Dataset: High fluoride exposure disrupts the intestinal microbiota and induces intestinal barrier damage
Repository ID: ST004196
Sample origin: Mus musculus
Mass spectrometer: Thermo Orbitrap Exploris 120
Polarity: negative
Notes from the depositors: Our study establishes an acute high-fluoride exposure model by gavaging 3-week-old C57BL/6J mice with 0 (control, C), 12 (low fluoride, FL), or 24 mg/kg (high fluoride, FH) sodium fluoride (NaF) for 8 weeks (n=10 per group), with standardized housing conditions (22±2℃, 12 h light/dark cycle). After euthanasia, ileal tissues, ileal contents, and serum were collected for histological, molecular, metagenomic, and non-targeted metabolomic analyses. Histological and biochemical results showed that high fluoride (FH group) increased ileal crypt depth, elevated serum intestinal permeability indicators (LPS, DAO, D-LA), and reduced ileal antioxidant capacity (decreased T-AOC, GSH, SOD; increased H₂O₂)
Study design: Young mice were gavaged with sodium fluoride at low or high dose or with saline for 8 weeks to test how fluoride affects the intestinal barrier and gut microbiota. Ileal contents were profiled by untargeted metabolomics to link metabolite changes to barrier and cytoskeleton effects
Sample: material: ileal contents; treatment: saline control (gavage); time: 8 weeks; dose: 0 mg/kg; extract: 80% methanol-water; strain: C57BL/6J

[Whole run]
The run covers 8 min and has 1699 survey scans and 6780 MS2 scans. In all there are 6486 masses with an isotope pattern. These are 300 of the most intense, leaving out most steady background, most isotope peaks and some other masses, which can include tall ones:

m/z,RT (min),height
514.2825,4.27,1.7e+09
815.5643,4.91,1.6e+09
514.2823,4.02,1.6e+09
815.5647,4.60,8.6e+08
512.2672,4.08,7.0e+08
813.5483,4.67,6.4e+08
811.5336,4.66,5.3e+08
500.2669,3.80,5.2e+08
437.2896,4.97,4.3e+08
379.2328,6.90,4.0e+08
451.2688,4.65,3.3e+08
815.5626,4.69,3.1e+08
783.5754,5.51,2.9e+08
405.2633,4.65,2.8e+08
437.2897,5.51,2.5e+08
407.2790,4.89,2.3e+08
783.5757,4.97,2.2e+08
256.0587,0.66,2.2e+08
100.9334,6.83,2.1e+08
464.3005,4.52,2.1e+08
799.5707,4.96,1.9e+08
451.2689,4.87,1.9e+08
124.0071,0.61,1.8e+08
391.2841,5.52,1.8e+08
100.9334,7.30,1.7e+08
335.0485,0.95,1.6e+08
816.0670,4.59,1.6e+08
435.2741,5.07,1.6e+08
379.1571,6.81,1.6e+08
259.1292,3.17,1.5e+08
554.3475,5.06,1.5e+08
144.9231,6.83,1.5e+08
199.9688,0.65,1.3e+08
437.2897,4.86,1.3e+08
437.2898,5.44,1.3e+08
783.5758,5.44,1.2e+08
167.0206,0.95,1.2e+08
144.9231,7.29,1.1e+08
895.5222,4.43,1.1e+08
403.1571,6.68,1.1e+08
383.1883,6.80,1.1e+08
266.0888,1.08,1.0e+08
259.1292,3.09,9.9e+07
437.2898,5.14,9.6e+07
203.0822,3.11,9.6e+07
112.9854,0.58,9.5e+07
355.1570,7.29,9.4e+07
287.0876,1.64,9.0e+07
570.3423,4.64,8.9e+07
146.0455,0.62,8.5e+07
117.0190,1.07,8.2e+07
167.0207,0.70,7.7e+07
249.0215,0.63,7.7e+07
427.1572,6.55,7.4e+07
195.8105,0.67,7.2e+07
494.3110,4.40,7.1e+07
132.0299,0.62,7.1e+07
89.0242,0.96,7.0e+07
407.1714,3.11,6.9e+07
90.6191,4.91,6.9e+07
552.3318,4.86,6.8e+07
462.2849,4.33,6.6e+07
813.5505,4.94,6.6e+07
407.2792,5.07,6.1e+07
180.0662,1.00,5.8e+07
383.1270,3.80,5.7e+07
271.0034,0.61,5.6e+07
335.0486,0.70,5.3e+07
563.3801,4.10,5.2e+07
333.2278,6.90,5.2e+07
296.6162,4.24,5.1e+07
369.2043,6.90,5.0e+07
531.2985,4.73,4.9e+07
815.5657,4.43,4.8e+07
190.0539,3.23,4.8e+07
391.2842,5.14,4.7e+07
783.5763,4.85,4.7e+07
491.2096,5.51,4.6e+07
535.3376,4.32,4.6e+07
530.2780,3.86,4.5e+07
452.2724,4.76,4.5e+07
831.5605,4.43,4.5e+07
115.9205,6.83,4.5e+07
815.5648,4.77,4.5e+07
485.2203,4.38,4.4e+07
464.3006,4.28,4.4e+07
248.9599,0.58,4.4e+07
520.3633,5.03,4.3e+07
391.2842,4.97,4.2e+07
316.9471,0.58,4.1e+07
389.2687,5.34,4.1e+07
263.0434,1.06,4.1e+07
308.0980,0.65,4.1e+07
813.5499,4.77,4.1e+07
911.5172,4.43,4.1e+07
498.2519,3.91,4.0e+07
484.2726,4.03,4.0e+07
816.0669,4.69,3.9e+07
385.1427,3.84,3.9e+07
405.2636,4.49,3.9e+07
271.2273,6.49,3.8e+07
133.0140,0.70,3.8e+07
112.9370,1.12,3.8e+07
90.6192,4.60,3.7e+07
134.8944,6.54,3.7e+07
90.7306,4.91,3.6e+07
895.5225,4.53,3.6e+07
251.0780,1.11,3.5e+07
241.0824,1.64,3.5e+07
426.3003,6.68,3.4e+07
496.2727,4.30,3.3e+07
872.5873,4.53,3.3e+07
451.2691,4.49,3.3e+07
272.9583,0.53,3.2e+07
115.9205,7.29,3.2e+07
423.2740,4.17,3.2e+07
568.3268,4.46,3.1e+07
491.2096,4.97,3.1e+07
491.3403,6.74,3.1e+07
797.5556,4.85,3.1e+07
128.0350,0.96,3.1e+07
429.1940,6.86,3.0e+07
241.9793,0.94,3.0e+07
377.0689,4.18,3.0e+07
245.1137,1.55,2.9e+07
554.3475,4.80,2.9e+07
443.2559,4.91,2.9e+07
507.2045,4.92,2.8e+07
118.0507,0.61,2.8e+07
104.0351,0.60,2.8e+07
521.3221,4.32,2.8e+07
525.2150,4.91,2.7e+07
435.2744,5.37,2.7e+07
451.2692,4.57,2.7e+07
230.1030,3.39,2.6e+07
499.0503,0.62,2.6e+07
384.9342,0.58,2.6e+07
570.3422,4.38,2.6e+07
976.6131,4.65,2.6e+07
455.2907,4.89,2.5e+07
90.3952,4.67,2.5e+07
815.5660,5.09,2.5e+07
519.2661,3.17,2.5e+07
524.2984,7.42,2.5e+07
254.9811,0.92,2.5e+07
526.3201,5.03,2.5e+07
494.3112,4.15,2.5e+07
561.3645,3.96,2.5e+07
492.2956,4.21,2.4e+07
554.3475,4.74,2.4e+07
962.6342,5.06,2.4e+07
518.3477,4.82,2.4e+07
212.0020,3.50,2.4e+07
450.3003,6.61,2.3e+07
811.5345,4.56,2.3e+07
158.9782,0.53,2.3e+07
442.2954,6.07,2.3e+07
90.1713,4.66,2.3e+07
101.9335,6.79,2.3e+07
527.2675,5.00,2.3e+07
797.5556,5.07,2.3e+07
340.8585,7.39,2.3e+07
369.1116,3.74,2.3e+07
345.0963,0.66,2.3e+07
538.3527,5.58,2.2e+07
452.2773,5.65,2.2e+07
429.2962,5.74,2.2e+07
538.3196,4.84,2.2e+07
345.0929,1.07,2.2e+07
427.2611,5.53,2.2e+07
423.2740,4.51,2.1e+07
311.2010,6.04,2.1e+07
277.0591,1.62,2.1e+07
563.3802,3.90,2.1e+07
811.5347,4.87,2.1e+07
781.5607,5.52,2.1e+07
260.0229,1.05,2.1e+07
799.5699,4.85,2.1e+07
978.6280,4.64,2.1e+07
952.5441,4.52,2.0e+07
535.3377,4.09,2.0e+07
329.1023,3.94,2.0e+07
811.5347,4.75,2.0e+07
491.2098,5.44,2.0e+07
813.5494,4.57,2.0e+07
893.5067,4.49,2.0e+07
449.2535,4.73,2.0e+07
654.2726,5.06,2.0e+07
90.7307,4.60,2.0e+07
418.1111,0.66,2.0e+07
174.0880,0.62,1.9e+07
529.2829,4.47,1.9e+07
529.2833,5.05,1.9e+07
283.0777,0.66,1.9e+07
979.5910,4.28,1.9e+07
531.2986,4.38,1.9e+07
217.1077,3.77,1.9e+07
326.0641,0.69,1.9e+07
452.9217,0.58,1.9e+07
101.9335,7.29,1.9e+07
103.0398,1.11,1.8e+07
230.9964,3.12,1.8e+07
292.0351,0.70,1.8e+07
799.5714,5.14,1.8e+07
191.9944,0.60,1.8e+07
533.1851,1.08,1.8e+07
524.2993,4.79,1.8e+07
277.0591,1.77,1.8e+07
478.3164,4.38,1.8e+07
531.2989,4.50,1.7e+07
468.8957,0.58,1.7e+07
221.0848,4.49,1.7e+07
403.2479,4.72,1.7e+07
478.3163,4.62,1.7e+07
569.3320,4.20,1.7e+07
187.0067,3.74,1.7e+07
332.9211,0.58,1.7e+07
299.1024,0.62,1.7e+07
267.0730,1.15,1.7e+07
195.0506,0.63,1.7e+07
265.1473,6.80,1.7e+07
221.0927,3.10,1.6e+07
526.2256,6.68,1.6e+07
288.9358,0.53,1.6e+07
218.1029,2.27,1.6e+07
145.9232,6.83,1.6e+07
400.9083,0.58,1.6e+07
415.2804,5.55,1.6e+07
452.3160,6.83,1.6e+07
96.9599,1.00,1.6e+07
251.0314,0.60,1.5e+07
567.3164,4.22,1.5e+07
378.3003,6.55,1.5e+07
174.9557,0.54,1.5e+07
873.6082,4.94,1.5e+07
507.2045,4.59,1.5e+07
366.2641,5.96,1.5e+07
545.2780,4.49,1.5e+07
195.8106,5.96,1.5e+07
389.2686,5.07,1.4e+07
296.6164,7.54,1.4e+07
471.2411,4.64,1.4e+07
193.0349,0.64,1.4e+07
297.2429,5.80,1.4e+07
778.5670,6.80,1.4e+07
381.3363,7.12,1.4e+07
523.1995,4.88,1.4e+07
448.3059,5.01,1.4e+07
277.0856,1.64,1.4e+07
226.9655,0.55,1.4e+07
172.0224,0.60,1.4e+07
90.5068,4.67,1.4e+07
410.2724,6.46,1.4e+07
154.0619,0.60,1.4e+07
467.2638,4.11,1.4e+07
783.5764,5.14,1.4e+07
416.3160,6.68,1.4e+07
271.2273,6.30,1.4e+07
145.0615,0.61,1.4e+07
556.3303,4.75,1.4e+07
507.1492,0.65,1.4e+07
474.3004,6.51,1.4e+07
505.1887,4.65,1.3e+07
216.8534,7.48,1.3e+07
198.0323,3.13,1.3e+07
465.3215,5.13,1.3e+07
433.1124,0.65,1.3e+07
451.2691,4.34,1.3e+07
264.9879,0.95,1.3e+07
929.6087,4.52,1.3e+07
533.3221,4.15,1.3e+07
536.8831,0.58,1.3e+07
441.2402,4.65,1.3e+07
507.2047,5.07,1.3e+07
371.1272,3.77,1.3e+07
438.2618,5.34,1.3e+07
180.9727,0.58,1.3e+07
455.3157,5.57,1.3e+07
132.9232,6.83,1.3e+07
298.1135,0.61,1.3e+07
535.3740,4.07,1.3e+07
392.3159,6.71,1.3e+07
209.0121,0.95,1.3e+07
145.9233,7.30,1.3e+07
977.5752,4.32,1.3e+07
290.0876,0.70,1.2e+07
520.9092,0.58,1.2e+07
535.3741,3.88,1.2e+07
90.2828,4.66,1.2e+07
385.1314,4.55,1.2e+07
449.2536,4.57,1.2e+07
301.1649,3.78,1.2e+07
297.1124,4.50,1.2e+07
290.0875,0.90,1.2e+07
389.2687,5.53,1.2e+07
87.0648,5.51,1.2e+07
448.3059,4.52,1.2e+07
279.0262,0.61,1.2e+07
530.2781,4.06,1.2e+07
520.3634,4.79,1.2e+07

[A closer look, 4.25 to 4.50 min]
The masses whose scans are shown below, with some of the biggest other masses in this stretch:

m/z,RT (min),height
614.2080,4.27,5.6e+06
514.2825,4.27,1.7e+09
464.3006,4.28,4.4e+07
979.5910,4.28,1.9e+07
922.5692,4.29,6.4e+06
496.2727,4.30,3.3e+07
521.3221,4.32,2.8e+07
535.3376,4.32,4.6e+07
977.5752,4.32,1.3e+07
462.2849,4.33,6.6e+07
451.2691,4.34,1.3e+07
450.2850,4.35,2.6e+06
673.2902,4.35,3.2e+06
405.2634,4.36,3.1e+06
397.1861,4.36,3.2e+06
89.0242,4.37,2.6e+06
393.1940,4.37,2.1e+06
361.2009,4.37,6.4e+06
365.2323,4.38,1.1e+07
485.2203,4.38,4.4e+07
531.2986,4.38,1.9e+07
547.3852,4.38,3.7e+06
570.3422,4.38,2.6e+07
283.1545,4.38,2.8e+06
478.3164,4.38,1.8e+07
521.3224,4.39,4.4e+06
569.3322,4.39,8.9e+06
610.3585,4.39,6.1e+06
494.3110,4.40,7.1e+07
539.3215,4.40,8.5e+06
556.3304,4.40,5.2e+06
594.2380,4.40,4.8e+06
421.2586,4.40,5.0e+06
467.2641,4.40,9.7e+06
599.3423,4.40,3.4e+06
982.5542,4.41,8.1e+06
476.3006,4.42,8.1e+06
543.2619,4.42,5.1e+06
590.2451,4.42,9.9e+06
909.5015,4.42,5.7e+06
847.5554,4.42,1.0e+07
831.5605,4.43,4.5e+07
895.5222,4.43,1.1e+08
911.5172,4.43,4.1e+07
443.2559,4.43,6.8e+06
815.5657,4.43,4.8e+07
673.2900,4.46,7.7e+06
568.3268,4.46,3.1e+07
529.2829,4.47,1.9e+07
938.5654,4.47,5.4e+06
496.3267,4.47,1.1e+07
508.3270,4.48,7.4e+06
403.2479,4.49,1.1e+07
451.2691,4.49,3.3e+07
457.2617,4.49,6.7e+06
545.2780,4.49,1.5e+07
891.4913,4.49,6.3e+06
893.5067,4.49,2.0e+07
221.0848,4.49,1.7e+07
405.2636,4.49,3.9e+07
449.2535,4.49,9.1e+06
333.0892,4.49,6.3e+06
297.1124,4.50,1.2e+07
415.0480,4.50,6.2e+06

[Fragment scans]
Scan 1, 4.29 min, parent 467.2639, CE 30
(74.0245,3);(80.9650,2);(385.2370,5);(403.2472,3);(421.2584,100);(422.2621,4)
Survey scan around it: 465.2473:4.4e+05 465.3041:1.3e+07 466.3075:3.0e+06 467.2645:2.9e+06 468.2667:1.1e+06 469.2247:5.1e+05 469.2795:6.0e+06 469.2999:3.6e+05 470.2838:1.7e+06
Ion formula C25H39O8-; adduct and structure open. Likely class: Steroids and steroid derivatives.
Peak formulas, by exact mass: 385.2370 C24H33O4- | 421.2584 C24H37O6-

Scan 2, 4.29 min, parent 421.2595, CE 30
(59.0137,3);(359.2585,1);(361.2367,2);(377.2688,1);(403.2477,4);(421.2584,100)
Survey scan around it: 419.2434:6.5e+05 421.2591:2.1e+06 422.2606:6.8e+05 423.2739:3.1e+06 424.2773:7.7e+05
Ion formula C24H37O6-; adduct and structure open.
Peak formulas, by exact mass: 59.0137 C2H3O2- | 359.2585 C23H35O3- | 361.2367 C22H33O4- | 377.2688 C23H37O4- | 403.2477 C24H35O5- | 421.2584 C24H37O6- precursor

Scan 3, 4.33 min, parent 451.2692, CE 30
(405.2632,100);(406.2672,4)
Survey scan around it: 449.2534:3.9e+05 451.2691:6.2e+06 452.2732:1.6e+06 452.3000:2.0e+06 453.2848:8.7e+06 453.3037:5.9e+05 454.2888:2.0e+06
Ion formula C25H39O7-; adduct and structure open. Likely class: Steroids and steroid derivatives.
Peak formulas, by exact mass: 405.2632 C24H37O5-

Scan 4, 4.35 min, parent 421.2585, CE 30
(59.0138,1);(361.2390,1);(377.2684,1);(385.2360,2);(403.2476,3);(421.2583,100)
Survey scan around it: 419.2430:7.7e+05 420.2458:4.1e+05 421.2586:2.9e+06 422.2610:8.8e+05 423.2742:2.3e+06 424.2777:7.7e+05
Ion formula C24H37O6-; adduct and structure open.
Peak formulas, by exact mass: 59.0138 C2H3O2- | 377.2684 C23H37O4- | 403.2476 C24H35O5- | 421.2583 C24H37O6- precursor

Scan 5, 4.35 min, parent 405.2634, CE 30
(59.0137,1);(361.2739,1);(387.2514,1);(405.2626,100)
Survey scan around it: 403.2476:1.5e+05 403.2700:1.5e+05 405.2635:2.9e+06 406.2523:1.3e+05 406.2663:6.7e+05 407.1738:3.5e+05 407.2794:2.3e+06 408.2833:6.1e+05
Ion C24H37O5-, likely [M-H]- of C24H38O5; structure open.
Candidates for C24H38O5 [M-H]-, with the chance of each: 3-Dehydrocholic acid, CC(CCC(=O)O)C1CCC2C3C(O)CC4CC(=O)CCC4(C)C3CC(O)C12C, p=11% | C=CCCC=CC=CCCCCCCC1CCC(C2CCC(CC(=O)O)OO2)O1, p=7% | CC12CCC(O)CC1CCC1C2CCC2(C)C(C(CCC(=O)O)C(=O)O)CCC12 (in silico), p=5% | CC(CCC(=O)O)C1CCC2C3C(O)CC4CC(O)CCC4(C)C3C(=O)CC12C, p=3% | none of these, p=74%
Peak formulas, by exact mass: 59.0137 C2H3O2- | 361.2739 C23H37O3- | 405.2626 C24H37O5- precursor

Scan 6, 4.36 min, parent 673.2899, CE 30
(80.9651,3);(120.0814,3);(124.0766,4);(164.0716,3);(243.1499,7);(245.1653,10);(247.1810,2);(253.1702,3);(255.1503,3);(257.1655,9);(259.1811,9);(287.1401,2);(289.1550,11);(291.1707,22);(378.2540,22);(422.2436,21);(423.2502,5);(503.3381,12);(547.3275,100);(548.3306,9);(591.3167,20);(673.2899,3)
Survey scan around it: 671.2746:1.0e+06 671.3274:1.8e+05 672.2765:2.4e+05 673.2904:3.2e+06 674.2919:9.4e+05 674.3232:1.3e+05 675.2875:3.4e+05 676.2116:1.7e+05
Candidate ion formulas, none certain: C33H45N4O9S- 0.22.

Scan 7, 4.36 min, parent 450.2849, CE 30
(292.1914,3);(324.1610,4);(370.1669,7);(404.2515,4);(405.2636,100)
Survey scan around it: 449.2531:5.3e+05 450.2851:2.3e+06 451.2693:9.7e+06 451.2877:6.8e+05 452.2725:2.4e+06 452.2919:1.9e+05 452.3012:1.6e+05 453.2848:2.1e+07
Best ion formula, uncertain: C25H40NO6-.
Peak formulas, by exact mass: 405.2636 C24H37O5-

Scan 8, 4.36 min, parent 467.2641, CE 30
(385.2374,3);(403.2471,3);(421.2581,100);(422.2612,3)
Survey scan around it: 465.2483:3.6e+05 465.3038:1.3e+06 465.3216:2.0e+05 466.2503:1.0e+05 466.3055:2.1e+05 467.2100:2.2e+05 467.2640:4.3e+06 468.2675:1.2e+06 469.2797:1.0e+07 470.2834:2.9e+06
Ion formula C25H39O8-; adduct and structure open. Likely class: Steroids and steroid derivatives.
Peak formulas, by exact mass: 421.2581 C24H37O6-

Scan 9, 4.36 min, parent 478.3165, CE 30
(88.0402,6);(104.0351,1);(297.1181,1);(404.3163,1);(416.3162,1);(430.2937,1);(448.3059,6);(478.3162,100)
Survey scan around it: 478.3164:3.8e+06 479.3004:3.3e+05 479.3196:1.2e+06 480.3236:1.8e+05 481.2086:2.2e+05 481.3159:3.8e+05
Ion formula C27H44NO6-; adduct and structure open. Likely class: Steroids and steroid derivatives.
Peak formulas, by exact mass: 88.0402 C3H6NO2- | 104.0351 C3H6NO3- | 404.3163 C25H42NO3- | 416.3162 C26H42NO3- | 448.3059 C26H42NO5- | 478.3162 C27H44NO6- precursor

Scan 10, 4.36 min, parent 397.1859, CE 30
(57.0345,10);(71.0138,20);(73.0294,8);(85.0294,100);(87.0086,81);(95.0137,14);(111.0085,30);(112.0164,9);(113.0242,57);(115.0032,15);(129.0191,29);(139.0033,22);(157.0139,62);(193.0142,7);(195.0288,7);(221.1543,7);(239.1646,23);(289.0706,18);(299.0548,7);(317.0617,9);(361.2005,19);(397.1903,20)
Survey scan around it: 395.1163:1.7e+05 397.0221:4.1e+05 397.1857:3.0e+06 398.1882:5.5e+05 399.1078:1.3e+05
Ion formula C20H29O8-; adduct and structure open.
Peak formulas, by exact mass: 57.0345 C3H5O- | 71.0138 C3H3O2- | 73.0294 C3H5O2- | 85.0294 C4H5O2- | 87.0086 C3H3O3- | 95.0137 C5H3O2- | 111.0085 C5H3O3- | 113.0242 C5H5O3- | 115.0032 C4H3O4- | 129.0191 C5H5O4- | 157.0139 C6H5O5- | 193.0142 C9H5O5- | 195.0288 C9H7O5- | 221.1543 C14H21O2- | 239.1646 C14H23O3- | 397.1903 C20H29O8- precursor

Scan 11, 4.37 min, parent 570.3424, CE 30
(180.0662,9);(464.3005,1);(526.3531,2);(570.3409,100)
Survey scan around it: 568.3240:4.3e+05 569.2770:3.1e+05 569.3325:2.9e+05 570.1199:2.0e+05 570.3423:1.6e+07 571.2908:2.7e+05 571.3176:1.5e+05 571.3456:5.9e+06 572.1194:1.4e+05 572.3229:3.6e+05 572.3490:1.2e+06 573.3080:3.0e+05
[M-H]- of C33H49NO7; probably Tyr-CA, CC(CCC(=O)NC(Cc1ccc(O)cc1)C(=O)O)C1CCC2C3C(O)CC4CC(O)CCC4(C)C3CC(O)C12C or a near isomer. Likely class: Steroids and steroid derivatives.
Candidates for C33H49NO7 [M-H]-, with the chance of each: Tyr-CA, CC(CCC(=O)NC(Cc1ccc(O)cc1)C(=O)O)C1CCC2C3C(O)CC4CC(O)CCC4(C)C3CC(O)C12C, p=10% | Tyr-aMCA, CC(CCC(=O)NC(Cc1ccc(O)cc1)C(=O)O)C1CCC2C3C(O)C(O)C4CC(O)CCC4(C)C3CCC12C (in silico), p=5% | CC(CCC(=O)NC(Cc1ccc(O)cc1)C(=O)O)C1C(O)CC2C3C(O)CC4CC(O)CCC4(C)C3CCC21C (in silico), p=3% | none of these, p=82%
Peak formulas, by exact mass: 180.0662 C9H10NO3- | 464.3005 C26H42NO6- | 526.3531 C32H48NO5- | 570.3409 C33H48NO7- precursor

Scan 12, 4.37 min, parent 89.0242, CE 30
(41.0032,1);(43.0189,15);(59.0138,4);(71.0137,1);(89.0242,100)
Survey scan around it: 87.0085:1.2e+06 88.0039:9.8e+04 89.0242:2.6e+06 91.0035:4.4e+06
Ion formula C3H5O3-; adduct and structure open.
Peak formulas, by exact mass: 41.0032 C2HO- | 43.0189 C2H3O- | 59.0138 C2H3O2- | 71.0137 C3H3O2- | 89.0242 C3H5O3- precursor

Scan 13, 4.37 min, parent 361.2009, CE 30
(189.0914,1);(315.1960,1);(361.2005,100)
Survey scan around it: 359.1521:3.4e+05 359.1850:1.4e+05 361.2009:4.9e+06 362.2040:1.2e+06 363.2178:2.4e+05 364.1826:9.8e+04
Ion formula C21H29O5-; adduct and structure open. Likely class: Prenol lipids.
Peak formulas, by exact mass: 189.0914 C12H13O2- | 315.1960 C20H27O3- | 361.2005 C21H29O5- precursor

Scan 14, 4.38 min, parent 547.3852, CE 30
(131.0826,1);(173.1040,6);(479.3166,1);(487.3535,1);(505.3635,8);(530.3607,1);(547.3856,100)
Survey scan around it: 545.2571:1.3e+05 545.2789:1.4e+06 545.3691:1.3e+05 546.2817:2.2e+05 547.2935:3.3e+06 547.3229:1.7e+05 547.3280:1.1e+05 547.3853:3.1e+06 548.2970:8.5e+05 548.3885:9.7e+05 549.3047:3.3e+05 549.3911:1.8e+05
[M-H]- of C30H52N4O5: Arg-UDCA, CC(CCC(=O)NC(CCCNC(=N)N)C(=O)O)C1CCC2C3C(O)CC4CC(O)CCC4(C)C3CCC12C, or an isomer much like it. Likely class: Steroids and steroid derivatives.
Peak formulas, by exact mass: 131.0826 C5H11N2O2- | 173.1040 C6H13N4O2- | 487.3535 C29H47N2O4- | 505.3635 C29H49N2O5- | 547.3856 C30H51N4O5- precursor

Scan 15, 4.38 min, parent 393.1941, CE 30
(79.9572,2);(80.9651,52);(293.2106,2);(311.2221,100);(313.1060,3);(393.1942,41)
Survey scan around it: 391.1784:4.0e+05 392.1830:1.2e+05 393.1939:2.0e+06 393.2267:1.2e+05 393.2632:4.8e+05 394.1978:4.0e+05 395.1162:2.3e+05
Ion formula C18H33O7S-; adduct and structure open.
Peak formulas, by exact mass: 80.9651 HO3S- | 311.2221 C18H31O4- | 393.1942 C18H33O7S- precursor

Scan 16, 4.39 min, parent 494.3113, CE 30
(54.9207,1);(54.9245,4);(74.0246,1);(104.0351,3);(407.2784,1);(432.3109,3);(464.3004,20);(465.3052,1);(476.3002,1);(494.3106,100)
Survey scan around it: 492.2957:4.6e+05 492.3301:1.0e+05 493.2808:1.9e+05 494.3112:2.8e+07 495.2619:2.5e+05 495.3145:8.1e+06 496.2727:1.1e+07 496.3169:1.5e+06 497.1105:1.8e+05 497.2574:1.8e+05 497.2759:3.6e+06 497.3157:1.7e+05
Level 3: C27H45NO7 | [M-H]- | Ser-CA or isomer | CC(CCC(=O)NC(CO)C(=O)O)C1CCC2C3C(O)CC4CC(O)CCC4(C)C3CC(O)C12C.
Peak formulas, by exact mass: 74.0246 C2H4NO2- | 104.0351 C3H6NO3- | 407.2784 C24H39O5- | 432.3109 C26H42NO4- | 464.3004 C26H42NO6- | 476.3002 C27H42NO6- | 494.3106 C27H44NO7- precursor

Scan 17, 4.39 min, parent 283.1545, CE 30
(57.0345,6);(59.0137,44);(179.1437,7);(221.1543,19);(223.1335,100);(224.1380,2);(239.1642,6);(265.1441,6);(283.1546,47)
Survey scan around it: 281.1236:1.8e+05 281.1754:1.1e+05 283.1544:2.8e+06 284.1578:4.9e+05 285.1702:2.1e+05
Ion formula C15H23O5-; adduct and structure open.
Peak formulas, by exact mass: 57.0345 C3H5O- | 59.0137 C2H3O2- | 179.1437 C12H19O- | 221.1543 C14H21O2- | 223.1335 C13H19O3- | 239.1642 C14H23O3- | 265.1441 C15H21O4- | 283.1546 C15H23O5- precursor

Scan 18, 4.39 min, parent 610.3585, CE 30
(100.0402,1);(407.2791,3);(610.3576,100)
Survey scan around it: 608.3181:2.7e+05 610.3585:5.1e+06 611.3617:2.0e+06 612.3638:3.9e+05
Ion C32H52NO10-, likely [M-H]- of C32H53NO10; structure open. This scan alone may not settle the call.
Candidates for C32H53NO10 [M-H]-, with the chance of each: CC(=O)NC1C(OC2CCC3(C)C(C2)CC(O)C2C3CC(O)C3(C)C(C(C)CCC(=O)O)CCC23)OC(CO)C(O)C1O, p=30% | CC(=O)NC1C(OC2CCC3(C)C(C2)C(O)C(O)C2C4CCC(C(C)CCC(=O)O)C4(C)CCC23)OC(CO)C(O)C1O, p=10% | none of these, p=60%
Peak formulas, by exact mass: 100.0402 C4H6NO2- | 407.2791 C24H39O5- | 610.3576 C32H52NO10- precursor

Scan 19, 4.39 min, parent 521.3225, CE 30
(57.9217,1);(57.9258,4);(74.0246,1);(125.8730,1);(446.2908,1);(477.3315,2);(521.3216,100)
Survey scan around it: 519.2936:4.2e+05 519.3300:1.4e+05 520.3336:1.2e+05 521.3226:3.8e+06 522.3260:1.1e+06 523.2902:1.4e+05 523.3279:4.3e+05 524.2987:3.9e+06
Ion formula C28H45N2O7-; adduct and structure open. This scan alone may not settle the call.

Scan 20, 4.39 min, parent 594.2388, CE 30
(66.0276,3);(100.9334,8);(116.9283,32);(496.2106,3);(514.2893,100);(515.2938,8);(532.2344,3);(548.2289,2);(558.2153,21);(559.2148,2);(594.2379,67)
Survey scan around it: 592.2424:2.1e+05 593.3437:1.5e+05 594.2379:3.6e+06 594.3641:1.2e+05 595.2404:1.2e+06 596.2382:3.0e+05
Best ion formula, uncertain: C26H44NO10S2-. This scan alone may not settle the call.

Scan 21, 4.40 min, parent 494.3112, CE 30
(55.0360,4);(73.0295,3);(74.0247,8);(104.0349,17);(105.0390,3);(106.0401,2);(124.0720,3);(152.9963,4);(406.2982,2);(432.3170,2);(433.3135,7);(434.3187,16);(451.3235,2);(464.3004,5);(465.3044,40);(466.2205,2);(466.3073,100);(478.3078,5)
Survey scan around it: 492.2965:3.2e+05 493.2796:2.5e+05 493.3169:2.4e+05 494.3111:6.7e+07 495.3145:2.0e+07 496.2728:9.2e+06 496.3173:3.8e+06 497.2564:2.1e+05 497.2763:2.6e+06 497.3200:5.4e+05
Best ion formula, uncertain: C27H44NO7-. Some main peaks are unassigned, so the spectrum may be mixed.

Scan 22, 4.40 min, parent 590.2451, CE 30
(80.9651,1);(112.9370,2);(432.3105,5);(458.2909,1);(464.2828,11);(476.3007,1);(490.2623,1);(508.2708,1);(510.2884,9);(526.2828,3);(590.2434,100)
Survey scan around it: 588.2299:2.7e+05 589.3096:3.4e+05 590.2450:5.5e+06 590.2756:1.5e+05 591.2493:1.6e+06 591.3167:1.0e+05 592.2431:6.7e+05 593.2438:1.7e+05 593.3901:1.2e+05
Ion C27H44NO9S2-, likely [M-H]- of C27H45NO9S2; structure open. Likely class: Steroids and steroid derivatives.
Candidates for C27H45NO9S2 [M-H]-, with the chance of each: CC(CCC(=O)O)C1CCC2C3C(O)CC4CC(NC(CSS(=O)(=O)O)C(=O)O)CCC4(C)C3CC(O)C12C (in silico), p=9% | CC(CCC(=O)NC(CSS(=O)(=O)O)C(=O)O)C1CCC2C3C(O)CC4CC(O)CCC4(C)C3CC(O)C12C (in silico), p=4% | none of these, p=87%
Peak formulas, by exact mass: 80.9651 HO3S- | 112.9370 HO3S2- | 432.3105 C26H42NO4- | 464.2828 C26H42NO4S- | 476.3007 C27H42NO6- | 490.2623 C27H40NO5S- | 510.2884 C27H44NO6S- | 526.2828 C27H44NO7S- | 590.2434 C27H44NO9S2- precursor

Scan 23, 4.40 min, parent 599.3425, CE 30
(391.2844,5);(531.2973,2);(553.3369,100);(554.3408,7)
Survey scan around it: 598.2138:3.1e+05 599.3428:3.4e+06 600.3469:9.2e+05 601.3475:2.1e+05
Ion formula C31H51O11-; adduct and structure open.
Peak formulas, by exact mass: 391.2844 C24H39O4- | 553.3369 C30H49O9-

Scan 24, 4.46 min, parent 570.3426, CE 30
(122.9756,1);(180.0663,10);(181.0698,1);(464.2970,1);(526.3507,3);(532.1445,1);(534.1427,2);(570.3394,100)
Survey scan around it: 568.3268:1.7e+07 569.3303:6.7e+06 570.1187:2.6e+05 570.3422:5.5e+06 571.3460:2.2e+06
[M-H]- of C33H49NO7; probably Tyr-CA, CC(CCC(=O)NC(Cc1ccc(O)cc1)C(=O)O)C1CCC2C3C(O)CC4CC(O)CCC4(C)C3CC(O)C12C or a near isomer. This scan alone may not settle the call.
Candidates for C33H49NO7 [M-H]-, with the chance of each: Tyr-CA, CC(CCC(=O)NC(Cc1ccc(O)cc1)C(=O)O)C1CCC2C3C(O)CC4CC(O)CCC4(C)C3CC(O)C12C, p=15% | Tyr-aMCA, CC(CCC(=O)NC(Cc1ccc(O)cc1)C(=O)O)C1CCC2C3C(O)C(O)C4CC(O)CCC4(C)C3CCC12C (in silico), p=3% | none of these, p=82%
Peak formulas, by exact mass: 180.0663 C9H10NO3- | 570.3394 C33H48NO7- precursor

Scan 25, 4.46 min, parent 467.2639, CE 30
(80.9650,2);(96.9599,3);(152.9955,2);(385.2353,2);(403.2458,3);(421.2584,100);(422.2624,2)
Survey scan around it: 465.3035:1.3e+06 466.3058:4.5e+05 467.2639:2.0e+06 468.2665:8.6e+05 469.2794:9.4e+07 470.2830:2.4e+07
Ion formula C25H39O8-; adduct and structure open. This ion alone may not settle the call.
Peak formulas, by exact mass: 421.2584 C24H37O6-

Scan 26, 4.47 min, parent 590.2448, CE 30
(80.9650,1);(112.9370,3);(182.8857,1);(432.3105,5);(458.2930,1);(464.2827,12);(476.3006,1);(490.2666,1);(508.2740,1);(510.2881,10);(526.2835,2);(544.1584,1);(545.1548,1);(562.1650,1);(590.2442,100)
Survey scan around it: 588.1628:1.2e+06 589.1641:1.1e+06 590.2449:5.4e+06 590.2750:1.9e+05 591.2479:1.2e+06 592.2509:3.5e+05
Ion C27H44NO9S2-, likely [M-H]- of C27H45NO9S2; structure open. Likely class: Steroids and steroid derivatives.
Candidates for C27H45NO9S2 [M-H]-, with the chance of each: CC(CCC(=O)O)C1CCC2C3C(O)CC4CC(NC(CSS(=O)(=O)O)C(=O)O)CCC4(C)C3CC(O)C12C (in silico), p=9% | CC(CCC(=O)NC(CSS(=O)(=O)O)C(=O)O)C1CCC2C3C(O)CC4CC(O)CCC4(C)C3CC(O)C12C (in silico), p=4% | none of these, p=87%
Peak formulas, by exact mass: 80.9650 HO3S- | 112.9370 HO3S2- | 432.3105 C26H42NO4- | 458.2930 C24H44NO5S- | 464.2827 C26H42NO4S- | 476.3006 C27H42NO6- | 490.2666 C24H44NO5S2- | 508.2740 C27H42NO6S- | 510.2881 C27H44NO6S- | 526.2835 C27H44NO7S- | 590.2442 C27H44NO9S2- precursor

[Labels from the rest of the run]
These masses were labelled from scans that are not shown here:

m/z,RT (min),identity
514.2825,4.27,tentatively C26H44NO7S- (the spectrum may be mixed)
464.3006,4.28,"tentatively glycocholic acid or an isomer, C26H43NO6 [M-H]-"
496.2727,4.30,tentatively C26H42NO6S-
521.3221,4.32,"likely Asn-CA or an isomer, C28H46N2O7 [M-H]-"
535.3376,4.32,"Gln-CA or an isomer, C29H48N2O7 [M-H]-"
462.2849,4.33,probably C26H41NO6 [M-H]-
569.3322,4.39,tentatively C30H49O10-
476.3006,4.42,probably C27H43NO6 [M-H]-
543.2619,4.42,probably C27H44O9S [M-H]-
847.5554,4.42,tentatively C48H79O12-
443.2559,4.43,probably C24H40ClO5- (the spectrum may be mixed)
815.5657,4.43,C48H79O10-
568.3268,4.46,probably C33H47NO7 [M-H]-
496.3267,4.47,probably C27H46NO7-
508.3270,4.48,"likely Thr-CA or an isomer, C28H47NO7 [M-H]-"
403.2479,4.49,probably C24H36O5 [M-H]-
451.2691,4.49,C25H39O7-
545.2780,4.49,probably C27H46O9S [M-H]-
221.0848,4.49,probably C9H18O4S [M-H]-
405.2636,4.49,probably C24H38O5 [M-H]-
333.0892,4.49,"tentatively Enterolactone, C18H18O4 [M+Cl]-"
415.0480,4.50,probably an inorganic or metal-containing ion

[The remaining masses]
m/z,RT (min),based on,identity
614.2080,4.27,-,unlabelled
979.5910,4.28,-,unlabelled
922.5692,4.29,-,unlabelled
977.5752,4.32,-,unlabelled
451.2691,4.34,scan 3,C25H39O7-
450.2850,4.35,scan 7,tentatively C25H40NO6-
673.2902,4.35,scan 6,unlabelled
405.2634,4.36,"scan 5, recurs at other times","probably C24H38O5 [M-H]- (perhaps background, or a peak's tail)"
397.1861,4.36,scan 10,C20H29O8-
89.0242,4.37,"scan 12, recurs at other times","C3H5O3- (perhaps background, or a peak's tail)"
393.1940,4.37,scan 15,C18H33O7S-
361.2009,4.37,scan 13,C21H29O5-
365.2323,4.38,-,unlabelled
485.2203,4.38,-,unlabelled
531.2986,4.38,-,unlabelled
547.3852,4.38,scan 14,"Arg-UDCA or an isomer, C30H52N4O5 [M-H]-"
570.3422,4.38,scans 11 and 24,"likely Tyr-CA or an isomer, C33H49NO7 [M-H]-"
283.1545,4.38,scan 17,C15H23O5-
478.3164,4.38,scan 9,C27H44NO6-
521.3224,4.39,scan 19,probably C28H45N2O7-
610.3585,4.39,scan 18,probably C32H53NO10 [M-H]-
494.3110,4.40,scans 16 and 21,"tentatively Ser-CA or an isomer, C27H45NO7 [M-H]-"
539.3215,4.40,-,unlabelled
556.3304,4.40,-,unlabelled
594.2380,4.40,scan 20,tentatively C26H44NO10S2-
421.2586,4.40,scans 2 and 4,C24H37O6-
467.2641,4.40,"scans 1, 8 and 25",C25H39O8-
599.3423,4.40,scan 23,C31H51O11-
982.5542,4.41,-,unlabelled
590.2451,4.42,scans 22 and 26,probably C27H45NO9S2 [M-H]-
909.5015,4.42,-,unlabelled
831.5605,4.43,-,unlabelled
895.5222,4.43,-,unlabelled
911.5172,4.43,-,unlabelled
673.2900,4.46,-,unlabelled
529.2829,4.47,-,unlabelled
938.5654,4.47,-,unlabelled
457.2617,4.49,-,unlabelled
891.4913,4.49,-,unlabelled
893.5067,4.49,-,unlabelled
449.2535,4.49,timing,probably [M+HCOO]- of the molecule that gives 403.2479 (C24H36O5)
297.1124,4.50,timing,probably [M-H]- of the molecule that gives 333.0892 (tentatively Enterolactone)

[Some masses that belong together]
- At 4.49 min, 2 masses probably come from one molecule, C24H36O5: 403.2479 [M-H]- and 449.2535 [M+HCOO]-.
- At 4.49 min, 2 masses probably come from one molecule, tentatively Enterolactone (C18H18O4): 333.0892 [M+Cl]- and 297.1124 [M-H]-.